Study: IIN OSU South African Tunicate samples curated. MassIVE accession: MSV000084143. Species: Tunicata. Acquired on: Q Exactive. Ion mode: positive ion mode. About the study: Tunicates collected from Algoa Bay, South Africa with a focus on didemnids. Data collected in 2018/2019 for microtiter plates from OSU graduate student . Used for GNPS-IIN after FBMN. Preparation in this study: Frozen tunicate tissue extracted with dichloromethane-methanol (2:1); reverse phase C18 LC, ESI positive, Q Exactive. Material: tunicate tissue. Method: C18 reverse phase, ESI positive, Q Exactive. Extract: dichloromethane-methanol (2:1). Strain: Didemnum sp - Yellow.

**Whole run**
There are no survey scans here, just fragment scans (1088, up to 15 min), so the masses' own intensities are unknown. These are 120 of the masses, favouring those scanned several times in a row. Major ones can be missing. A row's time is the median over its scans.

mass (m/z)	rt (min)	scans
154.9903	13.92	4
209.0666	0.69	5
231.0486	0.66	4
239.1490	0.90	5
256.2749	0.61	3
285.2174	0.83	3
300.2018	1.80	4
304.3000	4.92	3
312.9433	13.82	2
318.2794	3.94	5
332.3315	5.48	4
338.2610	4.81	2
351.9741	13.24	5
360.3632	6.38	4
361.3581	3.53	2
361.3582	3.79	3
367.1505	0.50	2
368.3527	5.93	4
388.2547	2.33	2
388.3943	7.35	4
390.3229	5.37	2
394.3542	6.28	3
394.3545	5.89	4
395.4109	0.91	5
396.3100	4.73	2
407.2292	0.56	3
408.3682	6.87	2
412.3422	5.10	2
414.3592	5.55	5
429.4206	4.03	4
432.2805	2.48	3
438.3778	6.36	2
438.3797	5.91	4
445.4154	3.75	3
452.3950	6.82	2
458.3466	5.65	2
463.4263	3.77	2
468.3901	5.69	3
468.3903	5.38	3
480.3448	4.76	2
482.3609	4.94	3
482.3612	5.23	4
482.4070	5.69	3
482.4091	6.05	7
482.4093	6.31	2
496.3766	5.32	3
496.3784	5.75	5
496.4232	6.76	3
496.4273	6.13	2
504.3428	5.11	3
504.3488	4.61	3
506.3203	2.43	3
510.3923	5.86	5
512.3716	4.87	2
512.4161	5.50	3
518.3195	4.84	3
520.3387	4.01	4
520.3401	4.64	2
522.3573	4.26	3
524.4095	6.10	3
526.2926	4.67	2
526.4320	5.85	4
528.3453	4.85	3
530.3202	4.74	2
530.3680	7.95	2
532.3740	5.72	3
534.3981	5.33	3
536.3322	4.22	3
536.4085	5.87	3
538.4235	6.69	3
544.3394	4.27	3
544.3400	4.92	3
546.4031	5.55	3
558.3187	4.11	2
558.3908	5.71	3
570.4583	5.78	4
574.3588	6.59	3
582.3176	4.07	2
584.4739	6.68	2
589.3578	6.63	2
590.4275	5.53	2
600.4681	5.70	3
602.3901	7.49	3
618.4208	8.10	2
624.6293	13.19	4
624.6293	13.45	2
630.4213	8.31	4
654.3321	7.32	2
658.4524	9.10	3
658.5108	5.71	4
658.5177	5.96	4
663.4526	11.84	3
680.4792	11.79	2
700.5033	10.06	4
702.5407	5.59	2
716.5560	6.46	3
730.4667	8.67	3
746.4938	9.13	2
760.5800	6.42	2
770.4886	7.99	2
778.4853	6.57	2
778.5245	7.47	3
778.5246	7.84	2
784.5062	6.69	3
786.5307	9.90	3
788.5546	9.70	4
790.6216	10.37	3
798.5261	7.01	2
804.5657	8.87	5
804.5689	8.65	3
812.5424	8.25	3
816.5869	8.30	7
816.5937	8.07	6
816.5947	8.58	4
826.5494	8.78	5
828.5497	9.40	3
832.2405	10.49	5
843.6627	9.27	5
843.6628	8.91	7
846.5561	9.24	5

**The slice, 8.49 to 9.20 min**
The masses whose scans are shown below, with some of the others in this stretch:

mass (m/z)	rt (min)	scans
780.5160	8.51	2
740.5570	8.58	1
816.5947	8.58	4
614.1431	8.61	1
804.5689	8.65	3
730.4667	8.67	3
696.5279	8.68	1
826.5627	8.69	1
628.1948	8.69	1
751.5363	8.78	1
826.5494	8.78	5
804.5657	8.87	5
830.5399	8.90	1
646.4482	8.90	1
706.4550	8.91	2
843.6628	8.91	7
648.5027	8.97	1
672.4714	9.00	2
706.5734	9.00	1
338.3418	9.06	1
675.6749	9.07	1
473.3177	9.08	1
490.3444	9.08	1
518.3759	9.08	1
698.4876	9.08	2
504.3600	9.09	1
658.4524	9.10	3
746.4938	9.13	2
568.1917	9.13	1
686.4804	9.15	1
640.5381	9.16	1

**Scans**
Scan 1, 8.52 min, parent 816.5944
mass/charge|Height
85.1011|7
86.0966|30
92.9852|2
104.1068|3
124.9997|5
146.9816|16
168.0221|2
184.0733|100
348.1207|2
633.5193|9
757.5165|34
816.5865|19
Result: Small ions: 86.0966 C5H12N+, 85.1011 C6H13+.

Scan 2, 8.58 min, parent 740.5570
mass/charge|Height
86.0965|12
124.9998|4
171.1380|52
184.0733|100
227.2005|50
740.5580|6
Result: Lipid: PC O-34:4 (C42H78NO7P, [M+H]+).
Fragment ions:
86.0965 C5H12N+
124.9998 C2H6O4P+
171.1380 C10H19O2+
227.2005 C14H27O2+
740.5580 C42H79NO7P+ (precursor)

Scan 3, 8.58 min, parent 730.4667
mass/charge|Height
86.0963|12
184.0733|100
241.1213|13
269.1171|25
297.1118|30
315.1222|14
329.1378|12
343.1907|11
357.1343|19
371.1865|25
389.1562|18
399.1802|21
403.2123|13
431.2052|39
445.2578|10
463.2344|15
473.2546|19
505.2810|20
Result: Formula candidates: C38H69NO10P+ 0.55. The first would be C38H68NO10P as [M+H]+. Assuming C38H69NO10P+: assigned product ions: 445.2578 C19H42O9P+, 431.2052 C17H36O10P+, 399.1802 C23H27O6+, 389.1562 C14H30O10P+, 371.1865 C22H27O5+, 357.1343 C20H21O6+, 343.1907 C21H27O4+, 329.1378 C19H21O5+, 315.1222 C18H19O5+, 297.1118 C18H17O4+, 269.1171 C17H17O3+, 241.1213 C16H17O2+, 86.0963 C5H12N+.

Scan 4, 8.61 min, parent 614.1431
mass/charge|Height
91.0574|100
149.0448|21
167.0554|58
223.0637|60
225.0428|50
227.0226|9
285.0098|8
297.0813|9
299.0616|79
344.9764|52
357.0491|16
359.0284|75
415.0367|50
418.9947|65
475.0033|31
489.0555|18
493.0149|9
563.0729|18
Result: Reads as siloxane background ion.

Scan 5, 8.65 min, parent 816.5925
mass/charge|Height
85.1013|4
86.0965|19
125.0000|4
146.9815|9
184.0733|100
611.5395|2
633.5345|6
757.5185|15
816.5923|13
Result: Ion formula probably C46H84NNaO7P+.
Fragment ions:
85.1013 C6H13+
86.0965 C5H12N+
146.9815 C2H5NaO4P+
816.5923 C46H84NNaO7P+ (precursor)

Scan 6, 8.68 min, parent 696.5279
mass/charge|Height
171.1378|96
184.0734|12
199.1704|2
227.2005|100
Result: [M+NH4]+ of C36H70O11; a weak lead is CCCCCCCCCCCC(=O)OCCOCCOCCOCCOCCOCCOCCOCCOC(=O)CCCCCCC or something close to it. Likely class: Fatty Acyls.
Fragment ions:
171.1378 C10H19O2+
227.2005 C14H27O2+

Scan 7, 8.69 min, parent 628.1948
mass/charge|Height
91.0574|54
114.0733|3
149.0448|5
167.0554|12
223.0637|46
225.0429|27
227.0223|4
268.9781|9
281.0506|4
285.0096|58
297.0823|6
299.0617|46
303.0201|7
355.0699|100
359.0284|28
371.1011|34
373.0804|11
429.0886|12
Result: Reads as siloxane background ion.

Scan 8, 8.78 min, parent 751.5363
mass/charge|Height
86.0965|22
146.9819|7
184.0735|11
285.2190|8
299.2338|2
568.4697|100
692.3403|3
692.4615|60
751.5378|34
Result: Neutral losses: C3H9N to 692.4615. Small ions: 86.0965 C5H12N+.

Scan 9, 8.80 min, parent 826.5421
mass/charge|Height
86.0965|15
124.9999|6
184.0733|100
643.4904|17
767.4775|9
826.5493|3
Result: [M+H]+ of PC 40:10, C48H76NO8P (rule-based lipid annotation).
Fragment ions:
86.0965 C5H12N+
124.9999 C2H6O4P+
643.4904 C47H63O+

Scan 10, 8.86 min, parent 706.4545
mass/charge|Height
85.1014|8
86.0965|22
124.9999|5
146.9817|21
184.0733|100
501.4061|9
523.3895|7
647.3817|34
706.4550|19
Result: Neutral losses: C3H9N to 647.3817. Small ions: 86.0965 C5H12N+, 85.1014 C6H13+.

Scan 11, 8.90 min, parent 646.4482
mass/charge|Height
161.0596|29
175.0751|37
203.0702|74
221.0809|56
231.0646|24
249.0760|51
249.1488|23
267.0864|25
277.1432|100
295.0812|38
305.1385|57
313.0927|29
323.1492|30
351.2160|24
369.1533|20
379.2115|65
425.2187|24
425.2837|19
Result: No confident match or formula.

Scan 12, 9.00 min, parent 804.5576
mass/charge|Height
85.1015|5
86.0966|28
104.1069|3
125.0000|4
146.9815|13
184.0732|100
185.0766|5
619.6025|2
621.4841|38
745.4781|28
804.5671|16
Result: Lipid PC 38:7 (C46H78NO8P, [M+H]+); chains and positions are not fixed.
Fragment ions:
85.1015 C6H13+
86.0966 C5H12N+
125.0000 C2H6O4P+
621.4841 C34H70O7P+
745.4781 C43H70O8P+ loss of C3H9N

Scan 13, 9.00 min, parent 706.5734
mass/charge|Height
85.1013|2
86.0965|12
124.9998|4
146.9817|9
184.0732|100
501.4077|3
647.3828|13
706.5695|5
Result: Likely formula C39H80NO7P ([M+H]+, ion C39H81NO7P+).
Fragment ions:
86.0965 C5H12N+
124.9998 C2H6O4P+
706.5695 C39H81NO7P+ (precursor)

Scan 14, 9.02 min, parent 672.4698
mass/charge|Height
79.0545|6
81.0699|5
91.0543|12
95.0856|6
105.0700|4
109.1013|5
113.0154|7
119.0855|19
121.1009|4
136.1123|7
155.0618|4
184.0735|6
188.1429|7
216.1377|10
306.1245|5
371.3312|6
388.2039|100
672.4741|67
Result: Small ions: 136.1123 C9H14N+, 119.0855 C9H11+, 95.0856 C7H11+, 91.0543 C7H7+, 81.0699 C6H9+, 79.0545 C6H7+.

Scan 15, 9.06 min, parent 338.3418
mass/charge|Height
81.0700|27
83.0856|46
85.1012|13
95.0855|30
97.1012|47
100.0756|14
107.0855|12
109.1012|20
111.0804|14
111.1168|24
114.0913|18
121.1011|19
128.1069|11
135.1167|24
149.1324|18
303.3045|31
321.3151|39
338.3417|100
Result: Ion formula C22H44NO+; adduct and structure open. Likely class: Fatty Acyls. Possibly formed in the source.
Fragment ions:
81.0700 C6H9+
83.0856 C6H11+
85.1012 C6H13+
95.0855 C7H11+
97.1012 C7H13+
100.0756 C5H10NO+
107.0855 C8H11+
109.1012 C8H13+
111.0804 C7H11O+
111.1168 C8H15+
114.0913 C6H12NO+
121.1011 C9H13+
128.1069 C7H14NO+
135.1167 C10H15+
149.1324 C11H17+
303.3045 C22H39+ loss of H2O + NH3
321.3151 C22H41O+ loss of NH3
338.3417 C22H44NO+ (precursor)

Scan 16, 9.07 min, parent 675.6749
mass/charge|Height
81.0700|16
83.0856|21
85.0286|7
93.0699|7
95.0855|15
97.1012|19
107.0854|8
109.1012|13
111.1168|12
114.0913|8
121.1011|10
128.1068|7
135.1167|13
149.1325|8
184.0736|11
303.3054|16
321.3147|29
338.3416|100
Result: Ion formula C44H87N2O2+; adduct and structure open.
Fragment ions:
81.0700 C6H9+
83.0856 C6H11+
85.0286 C4H5O2+
93.0699 C7H9+
95.0855 C7H11+
97.1012 C7H13+
107.0854 C8H11+
109.1012 C8H13+
111.1168 C8H15+
114.0913 C6H12NO+
121.1011 C9H13+
128.1068 C7H14NO+
135.1167 C10H15+
149.1325 C11H17+
303.3054 C22H39+
321.3147 C22H41O+
338.3416 C22H44NO+

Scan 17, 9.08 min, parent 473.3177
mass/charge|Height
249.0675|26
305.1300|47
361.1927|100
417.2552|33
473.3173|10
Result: Likely formula C29H45O3P ([M+H]+, ion C29H46O3P+).
Fragment ions:
249.0675 C13H14O3P+
305.1300 C17H22O3P+
361.1927 C21H30O3P+
417.2552 C25H38O3P+ loss of C4H8
473.3173 C29H46O3P+ (precursor)
Ranked candidates for C29H45O3P [M+H]+:
CC(C)(C)c1ccc(OP(C)(=O)Oc2ccc(C(C)(C)C)cc2C(C)(C)C)c(C(C)(C)C)c1 0.25
bis(2,4-ditert-butylphenyl) methyl phosphite, COP(Oc1ccc(C(C)(C)C)cc1C(C)(C)C)Oc1ccc(C(C)(C)C)cc1C(C)(C)C 0.14
Cc1cc(C(C)(C)C)c(OP(O)Oc2ccc(C(C)(C)C)cc2C(C)(C)C)c(C(C)(C)C)c1 0.11
not listed 0.50

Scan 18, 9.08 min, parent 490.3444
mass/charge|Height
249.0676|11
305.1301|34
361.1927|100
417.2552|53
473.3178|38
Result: Appears at about the same time as scan 17, and together they fit one molecule, C29H45O3P, as [M+H]+ there and [M+NH4]+ here. The ion is then C29H49NO3P+.
Fragment ions:
249.0676 C13H14O3P+
305.1301 C17H22O3P+
361.1927 C21H30O3P+
417.2552 C25H38O3P+ loss of C4H11N
473.3178 C29H46O3P+ loss of NH3

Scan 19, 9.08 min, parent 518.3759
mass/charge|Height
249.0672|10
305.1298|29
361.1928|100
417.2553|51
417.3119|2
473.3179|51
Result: Neutral losses: C2H7N to 473.3179. Formula candidates: C31H53NO3P+ 0.21.

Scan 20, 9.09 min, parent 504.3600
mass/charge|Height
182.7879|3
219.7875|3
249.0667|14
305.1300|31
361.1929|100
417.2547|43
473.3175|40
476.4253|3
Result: Neutral losses: CH5N to 473.3175. Formula candidates: C30H51NO3P+ 0.20.

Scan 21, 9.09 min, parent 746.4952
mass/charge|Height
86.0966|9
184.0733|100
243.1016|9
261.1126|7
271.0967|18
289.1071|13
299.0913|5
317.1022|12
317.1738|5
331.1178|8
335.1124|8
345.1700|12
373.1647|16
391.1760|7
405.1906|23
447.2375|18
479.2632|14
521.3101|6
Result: Small ions: 86.0966 C5H12N+. Formula candidates: C39H73NO10P+ 0.21; C41H68N3O9+ 0.19.

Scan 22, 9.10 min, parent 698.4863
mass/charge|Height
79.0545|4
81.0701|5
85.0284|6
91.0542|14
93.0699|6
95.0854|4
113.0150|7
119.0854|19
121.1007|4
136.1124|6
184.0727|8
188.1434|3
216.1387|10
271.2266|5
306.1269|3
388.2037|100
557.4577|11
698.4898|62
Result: Small ions: 136.1124 C9H14N+, 119.0854 C9H11+, 93.0699 C7H9+, 91.0542 C7H7+, 85.0284 C4H5O2+, 81.0701 C6H9+.

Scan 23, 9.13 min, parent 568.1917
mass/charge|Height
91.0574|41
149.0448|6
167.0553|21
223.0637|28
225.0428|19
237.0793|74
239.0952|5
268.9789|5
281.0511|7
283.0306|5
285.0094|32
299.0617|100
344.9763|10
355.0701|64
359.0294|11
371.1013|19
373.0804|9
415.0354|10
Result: Reads as siloxane background ion.

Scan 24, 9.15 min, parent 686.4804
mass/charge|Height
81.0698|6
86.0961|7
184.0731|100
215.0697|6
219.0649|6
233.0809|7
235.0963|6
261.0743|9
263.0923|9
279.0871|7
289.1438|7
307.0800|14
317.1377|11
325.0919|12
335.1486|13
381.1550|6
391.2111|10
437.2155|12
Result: Small ions: 86.0961 C5H12N+, 81.0698 C6H9+.

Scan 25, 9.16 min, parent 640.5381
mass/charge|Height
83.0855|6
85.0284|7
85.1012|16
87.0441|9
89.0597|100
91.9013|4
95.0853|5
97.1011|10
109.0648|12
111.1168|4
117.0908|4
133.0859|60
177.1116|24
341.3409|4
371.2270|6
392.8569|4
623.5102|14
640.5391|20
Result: [M+NH4]+ of C34H70O9; a weak lead is CCCCCCCCCCCCCCCCCCOCCOCCOCCOCCOCCOCCOCCOCCO or something close to it. Likely class: Organooxygen compounds.
Fragment ions:
83.0855 C6H11+
85.0284 C4H5O2+
85.1012 C6H13+
87.0441 C4H7O2+
95.0853 C7H11+
97.1011 C7H13+
109.0648 C7H9O+
111.1168 C8H15+
371.2270 C16H35O9+
623.5102 C34H71O9+ loss of NH3
640.5391 C34H74NO9+ (precursor)

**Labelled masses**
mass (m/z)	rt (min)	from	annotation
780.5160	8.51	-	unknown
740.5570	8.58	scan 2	PC O-34:4, C42H78NO7P [M+H]+
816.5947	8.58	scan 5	tentatively C46H84NNaO7P+
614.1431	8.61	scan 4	probably a siloxane background ion
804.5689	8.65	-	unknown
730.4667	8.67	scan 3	unknown
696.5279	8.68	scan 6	tentatively CCCCCCCCCCCC(=O)OCCOCCOCCOCCOCCOCCOCCOCCOC(=O)CCCCCCC or an isomer, C36H70O11 [M+NH4]+, usually a lab contaminant
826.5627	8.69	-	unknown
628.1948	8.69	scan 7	probably a siloxane background ion
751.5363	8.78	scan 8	unknown
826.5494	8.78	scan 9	PC 40:10, C48H76NO8P [M+H]+
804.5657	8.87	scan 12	PC 38:7, C46H78NO8P [M+H]+
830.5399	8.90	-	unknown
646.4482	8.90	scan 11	unknown
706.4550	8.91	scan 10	unknown
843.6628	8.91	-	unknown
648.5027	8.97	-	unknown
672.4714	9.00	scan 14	unknown
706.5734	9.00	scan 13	probably C39H80NO7P [M+H]+
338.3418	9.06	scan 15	C22H44NO+
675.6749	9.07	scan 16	C44H87N2O2+
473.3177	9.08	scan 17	probably C29H45O3P [M+H]+
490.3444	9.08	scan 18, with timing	probably [M+NH4]+ of the molecule that gives 473.3177 (C29H45O3P)
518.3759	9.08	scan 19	unknown
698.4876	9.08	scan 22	unknown
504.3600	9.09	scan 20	unknown
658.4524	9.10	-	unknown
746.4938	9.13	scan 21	unknown
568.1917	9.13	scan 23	probably a siloxane background ion
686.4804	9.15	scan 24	unknown
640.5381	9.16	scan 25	tentatively CCCCCCCCCCCCCCCCCCOCCOCCOCCOCCOCCOCCOCCOCCO or an isomer, C34H70O9 [M+NH4]+, usually a lab contaminant

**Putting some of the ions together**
- At 9.08 min, 2 masses probably come from one molecule, C29H45O3P: 473.3177 [M+H]+ and 490.3444 [M+NH4]+.